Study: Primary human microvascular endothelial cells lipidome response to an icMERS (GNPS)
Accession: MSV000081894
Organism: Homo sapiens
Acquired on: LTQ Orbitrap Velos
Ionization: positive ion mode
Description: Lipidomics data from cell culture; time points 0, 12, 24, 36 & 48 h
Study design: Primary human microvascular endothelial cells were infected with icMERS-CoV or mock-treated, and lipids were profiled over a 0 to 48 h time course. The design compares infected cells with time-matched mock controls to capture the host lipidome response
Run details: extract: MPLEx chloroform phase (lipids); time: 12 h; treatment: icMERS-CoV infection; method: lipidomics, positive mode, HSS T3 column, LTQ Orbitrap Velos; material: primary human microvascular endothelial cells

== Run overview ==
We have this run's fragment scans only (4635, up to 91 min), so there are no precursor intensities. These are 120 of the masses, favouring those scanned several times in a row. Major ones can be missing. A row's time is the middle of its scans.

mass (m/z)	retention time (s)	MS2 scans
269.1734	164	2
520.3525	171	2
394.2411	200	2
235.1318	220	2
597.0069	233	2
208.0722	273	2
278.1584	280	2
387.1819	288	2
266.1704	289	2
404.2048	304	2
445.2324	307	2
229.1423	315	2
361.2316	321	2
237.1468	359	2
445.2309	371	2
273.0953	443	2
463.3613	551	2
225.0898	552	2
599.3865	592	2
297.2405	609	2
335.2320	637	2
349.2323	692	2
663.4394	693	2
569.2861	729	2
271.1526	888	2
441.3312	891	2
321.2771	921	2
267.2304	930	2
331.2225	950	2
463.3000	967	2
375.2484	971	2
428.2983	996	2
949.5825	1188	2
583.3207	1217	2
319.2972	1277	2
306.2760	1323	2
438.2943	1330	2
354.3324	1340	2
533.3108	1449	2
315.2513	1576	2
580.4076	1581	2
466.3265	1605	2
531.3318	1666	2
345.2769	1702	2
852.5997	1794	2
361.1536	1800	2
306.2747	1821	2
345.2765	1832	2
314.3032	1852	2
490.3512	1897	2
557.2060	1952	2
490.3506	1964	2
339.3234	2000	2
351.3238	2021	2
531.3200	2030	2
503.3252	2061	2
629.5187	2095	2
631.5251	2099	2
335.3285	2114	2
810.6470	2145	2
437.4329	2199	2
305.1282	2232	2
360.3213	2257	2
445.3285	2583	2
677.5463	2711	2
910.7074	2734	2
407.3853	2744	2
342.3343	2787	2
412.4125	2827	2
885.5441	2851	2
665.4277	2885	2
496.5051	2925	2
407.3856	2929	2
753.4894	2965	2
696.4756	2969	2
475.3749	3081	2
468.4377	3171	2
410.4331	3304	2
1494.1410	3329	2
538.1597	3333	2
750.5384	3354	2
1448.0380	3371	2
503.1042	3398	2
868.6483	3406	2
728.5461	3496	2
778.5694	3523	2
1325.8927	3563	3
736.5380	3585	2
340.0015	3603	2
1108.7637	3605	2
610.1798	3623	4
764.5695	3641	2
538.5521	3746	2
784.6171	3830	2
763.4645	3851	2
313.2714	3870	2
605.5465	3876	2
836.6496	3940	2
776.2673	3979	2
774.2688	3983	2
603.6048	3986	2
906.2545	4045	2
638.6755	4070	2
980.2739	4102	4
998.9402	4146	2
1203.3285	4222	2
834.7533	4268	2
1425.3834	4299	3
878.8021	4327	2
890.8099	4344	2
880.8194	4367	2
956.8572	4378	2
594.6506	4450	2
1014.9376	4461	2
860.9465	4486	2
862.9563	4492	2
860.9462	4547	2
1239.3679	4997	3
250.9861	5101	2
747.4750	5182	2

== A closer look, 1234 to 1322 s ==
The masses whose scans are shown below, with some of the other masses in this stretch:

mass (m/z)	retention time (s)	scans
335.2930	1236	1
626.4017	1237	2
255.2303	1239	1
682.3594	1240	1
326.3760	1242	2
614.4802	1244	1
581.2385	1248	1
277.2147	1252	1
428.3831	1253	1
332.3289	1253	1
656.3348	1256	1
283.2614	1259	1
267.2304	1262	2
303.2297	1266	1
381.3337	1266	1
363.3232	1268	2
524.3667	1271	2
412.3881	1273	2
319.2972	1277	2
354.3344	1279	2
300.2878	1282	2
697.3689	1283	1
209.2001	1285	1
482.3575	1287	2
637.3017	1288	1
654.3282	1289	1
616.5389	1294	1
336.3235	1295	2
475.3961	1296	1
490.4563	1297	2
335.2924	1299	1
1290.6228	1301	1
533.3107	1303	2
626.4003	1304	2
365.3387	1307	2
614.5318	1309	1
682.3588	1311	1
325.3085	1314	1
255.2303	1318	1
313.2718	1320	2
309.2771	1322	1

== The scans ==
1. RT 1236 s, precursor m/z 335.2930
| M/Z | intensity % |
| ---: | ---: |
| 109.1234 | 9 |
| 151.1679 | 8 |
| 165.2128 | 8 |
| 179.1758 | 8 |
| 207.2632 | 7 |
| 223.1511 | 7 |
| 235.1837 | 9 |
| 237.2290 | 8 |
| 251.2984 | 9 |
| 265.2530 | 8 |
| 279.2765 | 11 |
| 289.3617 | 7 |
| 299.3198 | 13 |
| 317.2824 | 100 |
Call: Tentative composition C22H39O2+.
Assigned peaks:
  317.2824 = C22H37O+

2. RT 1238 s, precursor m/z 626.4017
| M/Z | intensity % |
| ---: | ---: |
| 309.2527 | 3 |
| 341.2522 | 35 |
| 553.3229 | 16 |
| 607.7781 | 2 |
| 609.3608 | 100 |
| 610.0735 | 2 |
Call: Composition C37H56NO7+; not identified further. A better scan would help confirm this.

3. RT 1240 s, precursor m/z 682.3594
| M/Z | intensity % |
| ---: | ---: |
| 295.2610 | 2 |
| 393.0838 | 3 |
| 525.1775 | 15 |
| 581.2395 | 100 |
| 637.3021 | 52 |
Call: Ranked ion formulas (unconfirmed): C31H56NO15+, score 0.76. If C31H56NO15+: assigned product ions: 637.3021 C29H49O15+, 581.2395 C25H41O15+, 525.1775 C21H33O15+. Losses from the precursor: C2H7N to 637.3021.

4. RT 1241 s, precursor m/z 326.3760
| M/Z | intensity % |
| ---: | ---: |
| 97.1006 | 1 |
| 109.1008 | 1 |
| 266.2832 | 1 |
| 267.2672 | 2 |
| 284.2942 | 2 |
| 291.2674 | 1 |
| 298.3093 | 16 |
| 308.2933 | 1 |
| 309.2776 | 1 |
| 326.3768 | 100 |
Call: Tentative composition C22H48N+. A better scan would help confirm this.

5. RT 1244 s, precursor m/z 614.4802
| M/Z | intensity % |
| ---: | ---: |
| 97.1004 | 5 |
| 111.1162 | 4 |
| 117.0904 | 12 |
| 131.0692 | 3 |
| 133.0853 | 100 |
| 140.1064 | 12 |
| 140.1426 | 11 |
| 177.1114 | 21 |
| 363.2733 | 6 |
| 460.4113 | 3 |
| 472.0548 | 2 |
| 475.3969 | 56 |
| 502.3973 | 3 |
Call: [M+NH4]+ of C31H64O10; a weak lead is CCCCCCCCCCCCCOCCOCCOCCOCCOCCOCCOCCOCCOCCO or something close to it.
Assigned peaks:
  97.1004 = C7H13+
  117.0904 = C6H13O2+
  133.0853 = C6H13O3+
  177.1114 = C8H17O4+
Structure candidates for C31H64O10 [M+NH4]+, most likely first:
  CCCCCCCCCCCCCOCCOCCOCCOCCOCCOCCOCCOCCOCCO 0.25
  CC(C)CCCCCCCCCCOCCOCCOCCOCCOCCOCCOCCOCCOCCO 0.04
  other 0.71

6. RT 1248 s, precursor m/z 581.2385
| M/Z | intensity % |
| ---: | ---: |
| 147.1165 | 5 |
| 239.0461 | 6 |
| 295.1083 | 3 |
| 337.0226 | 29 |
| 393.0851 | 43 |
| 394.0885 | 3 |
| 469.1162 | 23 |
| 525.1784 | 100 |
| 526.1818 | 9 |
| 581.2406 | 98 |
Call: Ranked ion formulas (unconfirmed): C23H42NaO15+, score 0.59. The first would be C23H42O15 as [M+Na]+. If C23H42NaO15+: fragments: 525.1784 C19H34NaO15+, 469.1162 C15H26NaO15+, 393.0851 C11H21O15+, 147.1165 C11H15+. Losses from the precursor: C4H8 to 525.1784.

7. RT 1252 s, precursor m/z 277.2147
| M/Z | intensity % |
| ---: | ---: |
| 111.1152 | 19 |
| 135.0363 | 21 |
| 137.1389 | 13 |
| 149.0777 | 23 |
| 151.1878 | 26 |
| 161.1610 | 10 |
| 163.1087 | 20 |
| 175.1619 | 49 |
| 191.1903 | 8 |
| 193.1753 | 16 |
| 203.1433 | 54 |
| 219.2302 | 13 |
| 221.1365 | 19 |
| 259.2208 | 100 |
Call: Tentative composition C18H29O2+. A better scan would help confirm this. Some main peaks are unassigned, so the spectrum may be mixed.

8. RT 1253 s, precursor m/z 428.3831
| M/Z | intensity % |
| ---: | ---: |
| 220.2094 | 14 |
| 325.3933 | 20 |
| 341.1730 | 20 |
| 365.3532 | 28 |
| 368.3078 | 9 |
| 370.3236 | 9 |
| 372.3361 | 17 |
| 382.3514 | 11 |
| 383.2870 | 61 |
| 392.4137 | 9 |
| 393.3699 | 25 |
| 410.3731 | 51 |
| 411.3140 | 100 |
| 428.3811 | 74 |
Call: Losses from the precursor: H2O to 410.3731.

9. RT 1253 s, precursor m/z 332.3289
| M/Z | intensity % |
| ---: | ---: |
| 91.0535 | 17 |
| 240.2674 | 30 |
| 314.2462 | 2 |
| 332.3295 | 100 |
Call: [M]+ of C23H42N; probably Benzyl-dimethyl-tetradecylammonium, CCCCCCCCCCCCCC[N+](C)(C)Cc1ccccc1 or a near isomer. Class: Benzene and substituted derivatives.
Assigned peaks:
  91.0535 = C7H7+
  240.2674 = C16H34N+
  332.3295 = C23H42N+ (precursor)
Structure candidates, most likely first:
  Benzyl-dimethyl-tetradecylammonium, CCCCCCCCCCCCCC[N+](C)(C)Cc1ccccc1 as [M]+ 0.48
  N-benzyl-14-methylpentadecan-1-amine, CC(C)CCCCCCCCCCCCCNCc1ccccc1 as [M+H]+ 0.08
  N-benzylhexadecan-1-amine, CCCCCCCCCCCCCCCCNCc1ccccc1 as [M+H]+ 0.04
  other 0.40

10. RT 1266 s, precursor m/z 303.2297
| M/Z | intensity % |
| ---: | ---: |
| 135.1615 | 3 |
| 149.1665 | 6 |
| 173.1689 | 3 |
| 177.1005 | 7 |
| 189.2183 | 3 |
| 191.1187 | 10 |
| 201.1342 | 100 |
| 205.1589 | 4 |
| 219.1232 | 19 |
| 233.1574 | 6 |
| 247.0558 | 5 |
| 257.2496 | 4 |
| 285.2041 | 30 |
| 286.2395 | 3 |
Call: Composition C20H31O2+; not identified further. A better scan would help confirm this. Some main peaks are unassigned, so the spectrum may be mixed.

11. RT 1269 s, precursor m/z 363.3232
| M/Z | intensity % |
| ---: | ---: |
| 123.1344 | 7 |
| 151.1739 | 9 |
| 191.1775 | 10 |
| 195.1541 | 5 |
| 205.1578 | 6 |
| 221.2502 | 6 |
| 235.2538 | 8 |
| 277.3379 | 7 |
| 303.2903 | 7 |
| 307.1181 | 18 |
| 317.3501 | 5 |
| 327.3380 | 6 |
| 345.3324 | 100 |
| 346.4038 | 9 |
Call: Tentative composition C24H43O2+. A better scan would help confirm this. Some main peaks are unassigned, so the spectrum may be mixed.

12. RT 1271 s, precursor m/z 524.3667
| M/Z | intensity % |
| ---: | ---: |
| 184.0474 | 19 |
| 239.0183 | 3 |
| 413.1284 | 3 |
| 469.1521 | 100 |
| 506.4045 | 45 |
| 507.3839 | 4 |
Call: Tentative composition C26H55NO7P+. A better scan would help confirm this. Some main peaks are unassigned, so the spectrum may be mixed.

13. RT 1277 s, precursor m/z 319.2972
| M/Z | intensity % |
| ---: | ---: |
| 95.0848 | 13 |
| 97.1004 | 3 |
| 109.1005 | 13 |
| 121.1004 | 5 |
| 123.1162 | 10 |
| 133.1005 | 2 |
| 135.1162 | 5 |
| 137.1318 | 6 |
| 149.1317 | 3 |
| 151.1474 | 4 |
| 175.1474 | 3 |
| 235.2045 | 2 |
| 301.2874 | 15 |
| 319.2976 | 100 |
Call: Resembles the [M+H-H2O]+ spectrum of FA 18:2 (m/z 263.2369); the precursor differs by +C4H8. That gives C22H39O+. Reads as C4H8 more (longer chain). The link is tentative.
Assigned peaks:
  95.0848 = C7H11+
  97.1004 = C7H13+
  109.1005 = C8H13+
  121.1004 = C9H13+
  123.1162 = C9H15+
  133.1005 = C10H13+
  135.1162 = C10H15+
  137.1318 = C10H17+
  149.1317 = C11H17+
  151.1474 = C11H19+
  175.1474 = C13H19+
  235.2045 = C16H27O+
  301.2874 = C22H37+
  319.2976 = C22H39O+ (precursor)

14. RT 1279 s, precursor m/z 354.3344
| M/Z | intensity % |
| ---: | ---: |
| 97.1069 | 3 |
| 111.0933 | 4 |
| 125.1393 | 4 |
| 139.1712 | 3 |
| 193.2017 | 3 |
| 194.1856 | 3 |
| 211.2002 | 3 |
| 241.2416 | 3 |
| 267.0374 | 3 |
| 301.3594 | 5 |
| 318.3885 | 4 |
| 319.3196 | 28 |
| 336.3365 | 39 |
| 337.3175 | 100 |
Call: Tentative composition C22H44NO2+. A better scan would help confirm this. Some main peaks are unassigned, so the spectrum may be mixed.

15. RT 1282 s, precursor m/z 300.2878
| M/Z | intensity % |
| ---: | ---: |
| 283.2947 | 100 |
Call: Composition C18H38NO2+; not identified further. Some main peaks are unassigned, so the spectrum may be mixed.

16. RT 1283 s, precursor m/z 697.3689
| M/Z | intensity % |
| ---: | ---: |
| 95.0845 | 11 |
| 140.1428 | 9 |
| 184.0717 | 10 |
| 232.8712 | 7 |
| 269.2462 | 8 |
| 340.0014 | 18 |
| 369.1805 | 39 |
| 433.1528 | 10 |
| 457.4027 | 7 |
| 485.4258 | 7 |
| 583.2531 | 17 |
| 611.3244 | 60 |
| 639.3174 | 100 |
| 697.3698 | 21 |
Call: Fragments with one fitting formula: 140.1428 C9H18N+, 95.0845 C7H11+.

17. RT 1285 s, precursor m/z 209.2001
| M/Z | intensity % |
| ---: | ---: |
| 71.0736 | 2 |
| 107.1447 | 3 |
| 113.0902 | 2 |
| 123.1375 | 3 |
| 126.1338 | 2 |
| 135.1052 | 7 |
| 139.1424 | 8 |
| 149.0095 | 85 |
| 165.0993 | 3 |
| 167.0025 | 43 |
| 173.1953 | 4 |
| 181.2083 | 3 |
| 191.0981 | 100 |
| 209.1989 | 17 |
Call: Composition C13H25N2+; not identified further. A better scan would help confirm this. Some main peaks are unassigned, so the spectrum may be mixed.

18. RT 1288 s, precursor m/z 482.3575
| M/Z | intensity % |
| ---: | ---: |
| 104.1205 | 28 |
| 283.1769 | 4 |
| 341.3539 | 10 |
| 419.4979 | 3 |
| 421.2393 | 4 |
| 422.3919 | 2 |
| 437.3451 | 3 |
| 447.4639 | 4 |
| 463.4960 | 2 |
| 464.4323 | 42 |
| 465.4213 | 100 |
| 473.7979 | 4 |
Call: Composition C24H53NO6P+; not identified further. A better scan would help confirm this. Some main peaks are unassigned, so the spectrum may be mixed.

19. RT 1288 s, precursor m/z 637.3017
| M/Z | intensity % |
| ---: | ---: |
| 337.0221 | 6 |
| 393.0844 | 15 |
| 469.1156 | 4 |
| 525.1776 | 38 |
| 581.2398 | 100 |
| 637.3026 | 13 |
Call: Ranked ion formulas (unconfirmed): C29H49O15+, score 0.69. The first would be C29H48O15 as [M+H]+. If C29H49O15+: peaks explained: 581.2398 C25H41O15+, 525.1776 C21H33O15+, 469.1156 C17H25O15+, 393.0844 C11H21O15+. Losses from the precursor: C4H8 to 581.2398.

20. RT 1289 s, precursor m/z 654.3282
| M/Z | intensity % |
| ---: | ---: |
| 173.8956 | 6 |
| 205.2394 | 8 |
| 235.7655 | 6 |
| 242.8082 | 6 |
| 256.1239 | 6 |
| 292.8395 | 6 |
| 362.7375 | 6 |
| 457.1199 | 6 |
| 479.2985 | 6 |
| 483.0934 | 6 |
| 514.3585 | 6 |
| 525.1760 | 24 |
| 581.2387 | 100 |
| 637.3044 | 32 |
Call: Tentative composition C33H54NO8P2+. This spectrum alone may not be enough to confirm it.
Assigned peaks:
  525.1760 = C25H35O8P2+
  581.2387 = C29H43O8P2+
  637.3044 = C33H51O8P2+
Structure candidates for C33H50O8P2 [M+NH4]+, most likely first:
  CC(C)(C)c1ccc(OP2(=O)OCC3(CO2)COP(=O)(Oc2ccc(C(C)(C)C)cc2C(C)(C)C)OC3)c(C(C)(C)C)c1 0.30
  other 0.70

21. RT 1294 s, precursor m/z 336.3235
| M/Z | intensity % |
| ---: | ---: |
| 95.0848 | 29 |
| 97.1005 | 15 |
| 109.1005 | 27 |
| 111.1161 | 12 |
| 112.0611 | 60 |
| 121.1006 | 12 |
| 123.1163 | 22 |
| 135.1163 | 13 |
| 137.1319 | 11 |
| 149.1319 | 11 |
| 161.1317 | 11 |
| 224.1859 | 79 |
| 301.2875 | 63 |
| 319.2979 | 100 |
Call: Tentatively the lipid FA 22:2 amide (C22H41NO, [M+H]+).
Assigned peaks:
  95.0848 = C7H11+
  97.1005 = C7H13+
  109.1005 = C8H13+
  111.1161 = C8H15+
  121.1006 = C9H13+
  123.1163 = C9H15+
  135.1163 = C10H15+
  137.1319 = C10H17+
  149.1319 = C11H17+
  161.1317 = C12H17+
  301.2875 = C22H37+
  319.2979 = C22H39O+

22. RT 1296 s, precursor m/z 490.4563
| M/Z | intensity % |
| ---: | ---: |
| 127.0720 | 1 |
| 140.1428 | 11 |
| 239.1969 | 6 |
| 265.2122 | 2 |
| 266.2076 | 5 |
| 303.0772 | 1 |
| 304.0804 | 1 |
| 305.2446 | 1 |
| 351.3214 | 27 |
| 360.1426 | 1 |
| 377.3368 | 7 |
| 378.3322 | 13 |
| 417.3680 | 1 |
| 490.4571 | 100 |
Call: Ion C28H56N7+, likely [M+H]+ of C28H55N7; structure open.
Assigned peaks:
  140.1428 = C9H18N+
  239.1969 = C11H23N6+
  265.2122 = C13H25N6+
  266.2076 = C12H24N7+
  351.3214 = C19H39N6+
  377.3368 = C21H41N6+
  378.3322 = C20H40N7+
  417.3680 = C24H45N6+
  490.4571 = C28H56N7+ (precursor)

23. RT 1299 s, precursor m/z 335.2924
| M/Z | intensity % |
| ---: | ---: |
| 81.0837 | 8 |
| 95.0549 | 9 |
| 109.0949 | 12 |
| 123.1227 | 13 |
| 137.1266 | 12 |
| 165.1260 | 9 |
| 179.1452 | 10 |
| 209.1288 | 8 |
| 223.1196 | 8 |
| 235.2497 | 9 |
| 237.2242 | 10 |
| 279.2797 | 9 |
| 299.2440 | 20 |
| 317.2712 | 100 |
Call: Composition C22H39O2+; not identified further. A better scan would help confirm this. Some main peaks are unassigned, so the spectrum may be mixed.

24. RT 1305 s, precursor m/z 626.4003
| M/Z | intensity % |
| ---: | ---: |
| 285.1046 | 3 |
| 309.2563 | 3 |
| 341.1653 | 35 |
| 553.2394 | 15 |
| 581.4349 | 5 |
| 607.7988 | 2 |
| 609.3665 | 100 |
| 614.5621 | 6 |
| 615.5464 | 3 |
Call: Composition C37H56NO7+; not identified further. A better scan would help confirm this.

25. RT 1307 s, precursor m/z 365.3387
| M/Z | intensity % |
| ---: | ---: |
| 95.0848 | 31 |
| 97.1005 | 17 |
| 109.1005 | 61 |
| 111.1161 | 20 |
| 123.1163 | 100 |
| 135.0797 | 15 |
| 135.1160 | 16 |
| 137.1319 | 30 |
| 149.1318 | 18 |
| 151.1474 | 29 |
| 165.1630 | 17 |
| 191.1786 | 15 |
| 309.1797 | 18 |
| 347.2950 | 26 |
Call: Ion C24H45O2+, likely [M+H]+ of C24H44O2; structure open.
Assigned peaks:
  95.0848 = C7H11+
  97.1005 = C7H13+
  109.1005 = C8H13+
  111.1161 = C8H15+
  123.1163 = C9H15+
  135.0797 = C9H11O+
  135.1160 = C10H15+
  137.1319 = C10H17+
  149.1318 = C11H17+
  151.1474 = C11H19+
  165.1630 = C12H21+
  191.1786 = C14H23+

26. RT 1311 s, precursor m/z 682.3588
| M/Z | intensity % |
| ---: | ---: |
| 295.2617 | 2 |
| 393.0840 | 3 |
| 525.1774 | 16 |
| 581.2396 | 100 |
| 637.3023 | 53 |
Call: Ranked ion formulas (unconfirmed): C31H56NO15+, score 0.41. Losses from the precursor: C2H7N to 637.3023.

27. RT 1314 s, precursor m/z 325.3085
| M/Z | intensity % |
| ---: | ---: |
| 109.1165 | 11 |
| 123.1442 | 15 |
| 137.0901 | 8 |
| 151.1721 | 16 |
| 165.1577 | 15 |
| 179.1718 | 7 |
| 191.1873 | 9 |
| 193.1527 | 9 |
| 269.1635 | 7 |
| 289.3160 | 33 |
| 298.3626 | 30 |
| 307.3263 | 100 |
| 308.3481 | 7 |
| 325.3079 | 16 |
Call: Composition C21H41O2+; not identified further. A better scan would help confirm this. Some main peaks are unassigned, so the spectrum may be mixed.

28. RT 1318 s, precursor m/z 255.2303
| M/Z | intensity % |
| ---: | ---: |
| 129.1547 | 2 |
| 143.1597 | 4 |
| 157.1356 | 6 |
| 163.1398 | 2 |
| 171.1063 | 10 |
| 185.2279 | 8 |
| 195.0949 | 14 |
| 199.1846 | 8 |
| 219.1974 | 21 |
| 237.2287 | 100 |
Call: Composition C16H31O2+; not identified further. A better scan would help confirm this. Some main peaks are unassigned, so the spectrum may be mixed.

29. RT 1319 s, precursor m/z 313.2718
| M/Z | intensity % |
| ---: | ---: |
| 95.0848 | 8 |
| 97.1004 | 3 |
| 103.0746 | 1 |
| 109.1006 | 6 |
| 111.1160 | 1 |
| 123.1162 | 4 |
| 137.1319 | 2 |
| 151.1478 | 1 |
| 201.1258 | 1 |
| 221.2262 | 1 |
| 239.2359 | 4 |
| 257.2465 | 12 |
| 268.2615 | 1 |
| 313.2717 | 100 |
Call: Composition C19H37O3+; not identified further. Class: Glycerolipids.
Assigned peaks:
  95.0848 = C7H11+
  97.1004 = C7H13+
  103.0746 = C5H11O2+
  109.1006 = C8H13+
  111.1160 = C8H15+
  123.1162 = C9H15+
  137.1319 = C10H17+
  151.1478 = C11H19+
  221.2262 = C16H29+
  239.2359 = C16H31O+
  257.2465 = C16H33O2+
  313.2717 = C19H37O3+ (precursor)

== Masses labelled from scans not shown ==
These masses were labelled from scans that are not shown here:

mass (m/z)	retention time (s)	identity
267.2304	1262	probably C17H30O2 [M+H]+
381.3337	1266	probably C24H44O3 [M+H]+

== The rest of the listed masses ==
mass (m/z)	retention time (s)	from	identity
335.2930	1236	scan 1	tentatively C22H39O2+
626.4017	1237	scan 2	probably C37H56NO7+
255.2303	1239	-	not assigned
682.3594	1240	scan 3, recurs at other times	not assigned (perhaps background, or a peak's tail)
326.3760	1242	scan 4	tentatively C22H48N+
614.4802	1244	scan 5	tentatively CCCCCCCCCCCCCOCCOCCOCCOCCOCCOCCOCCOCCOCCO or an isomer, C31H64O10 [M+NH4]+, usually a lab contaminant
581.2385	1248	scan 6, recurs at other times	not assigned (perhaps background, or a peak's tail)
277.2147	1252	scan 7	tentatively C18H29O2+ (the spectrum may be mixed)
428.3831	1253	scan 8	not assigned
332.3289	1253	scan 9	likely Benzyl-dimethyl-tetradecylammonium or an isomer, C23H42N [M]+, usually a lab contaminant
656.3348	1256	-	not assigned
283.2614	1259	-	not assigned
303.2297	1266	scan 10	probably C20H31O2+ (the spectrum may be mixed)
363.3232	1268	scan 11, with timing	probably [M+H-H2O]+ of the molecule that gives 381.3337 (C24H44O3)
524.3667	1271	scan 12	tentatively C26H55NO7P+ (the spectrum may be mixed)
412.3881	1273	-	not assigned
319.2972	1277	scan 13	C22H39O+
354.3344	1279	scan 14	tentatively C22H44NO2+ (the spectrum may be mixed)
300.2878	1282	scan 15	probably C18H38NO2+ (the spectrum may be mixed)
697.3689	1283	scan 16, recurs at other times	not assigned (perhaps background, or a peak's tail)
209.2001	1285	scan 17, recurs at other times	probably C13H25N2+ (the spectrum may be mixed) (perhaps background, or a peak's tail)
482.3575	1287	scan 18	probably C24H53NO6P+ (the spectrum may be mixed)
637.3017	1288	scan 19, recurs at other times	not assigned (perhaps background, or a peak's tail)
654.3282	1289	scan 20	tentatively C33H54NO8P2+
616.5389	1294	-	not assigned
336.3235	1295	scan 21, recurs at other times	tentatively FA 22:2 amide, C22H41NO [M+H]+, usually a lab contaminant (perhaps background, or a peak's tail)
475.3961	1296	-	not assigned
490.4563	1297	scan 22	probably C28H55N7 [M+H]+
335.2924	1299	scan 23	probably C22H39O2+ (the spectrum may be mixed)
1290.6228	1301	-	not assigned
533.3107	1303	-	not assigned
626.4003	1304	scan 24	probably C37H56NO7+
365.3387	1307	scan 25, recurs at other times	probably C24H44O2 [M+H]+ (perhaps background, or a peak's tail)
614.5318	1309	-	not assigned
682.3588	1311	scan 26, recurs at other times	not assigned (perhaps background, or a peak's tail)
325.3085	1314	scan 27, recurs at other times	probably C21H41O2+ (the spectrum may be mixed) (perhaps background, or a peak's tail)
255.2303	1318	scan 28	probably C16H31O2+ (the spectrum may be mixed)
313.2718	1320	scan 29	C19H37O3+
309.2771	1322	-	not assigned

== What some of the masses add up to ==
- At 1266 s, 2 masses probably come from one molecule, C24H44O3: 381.3337 [M+H]+ and 363.3232 [M+H-H2O]+.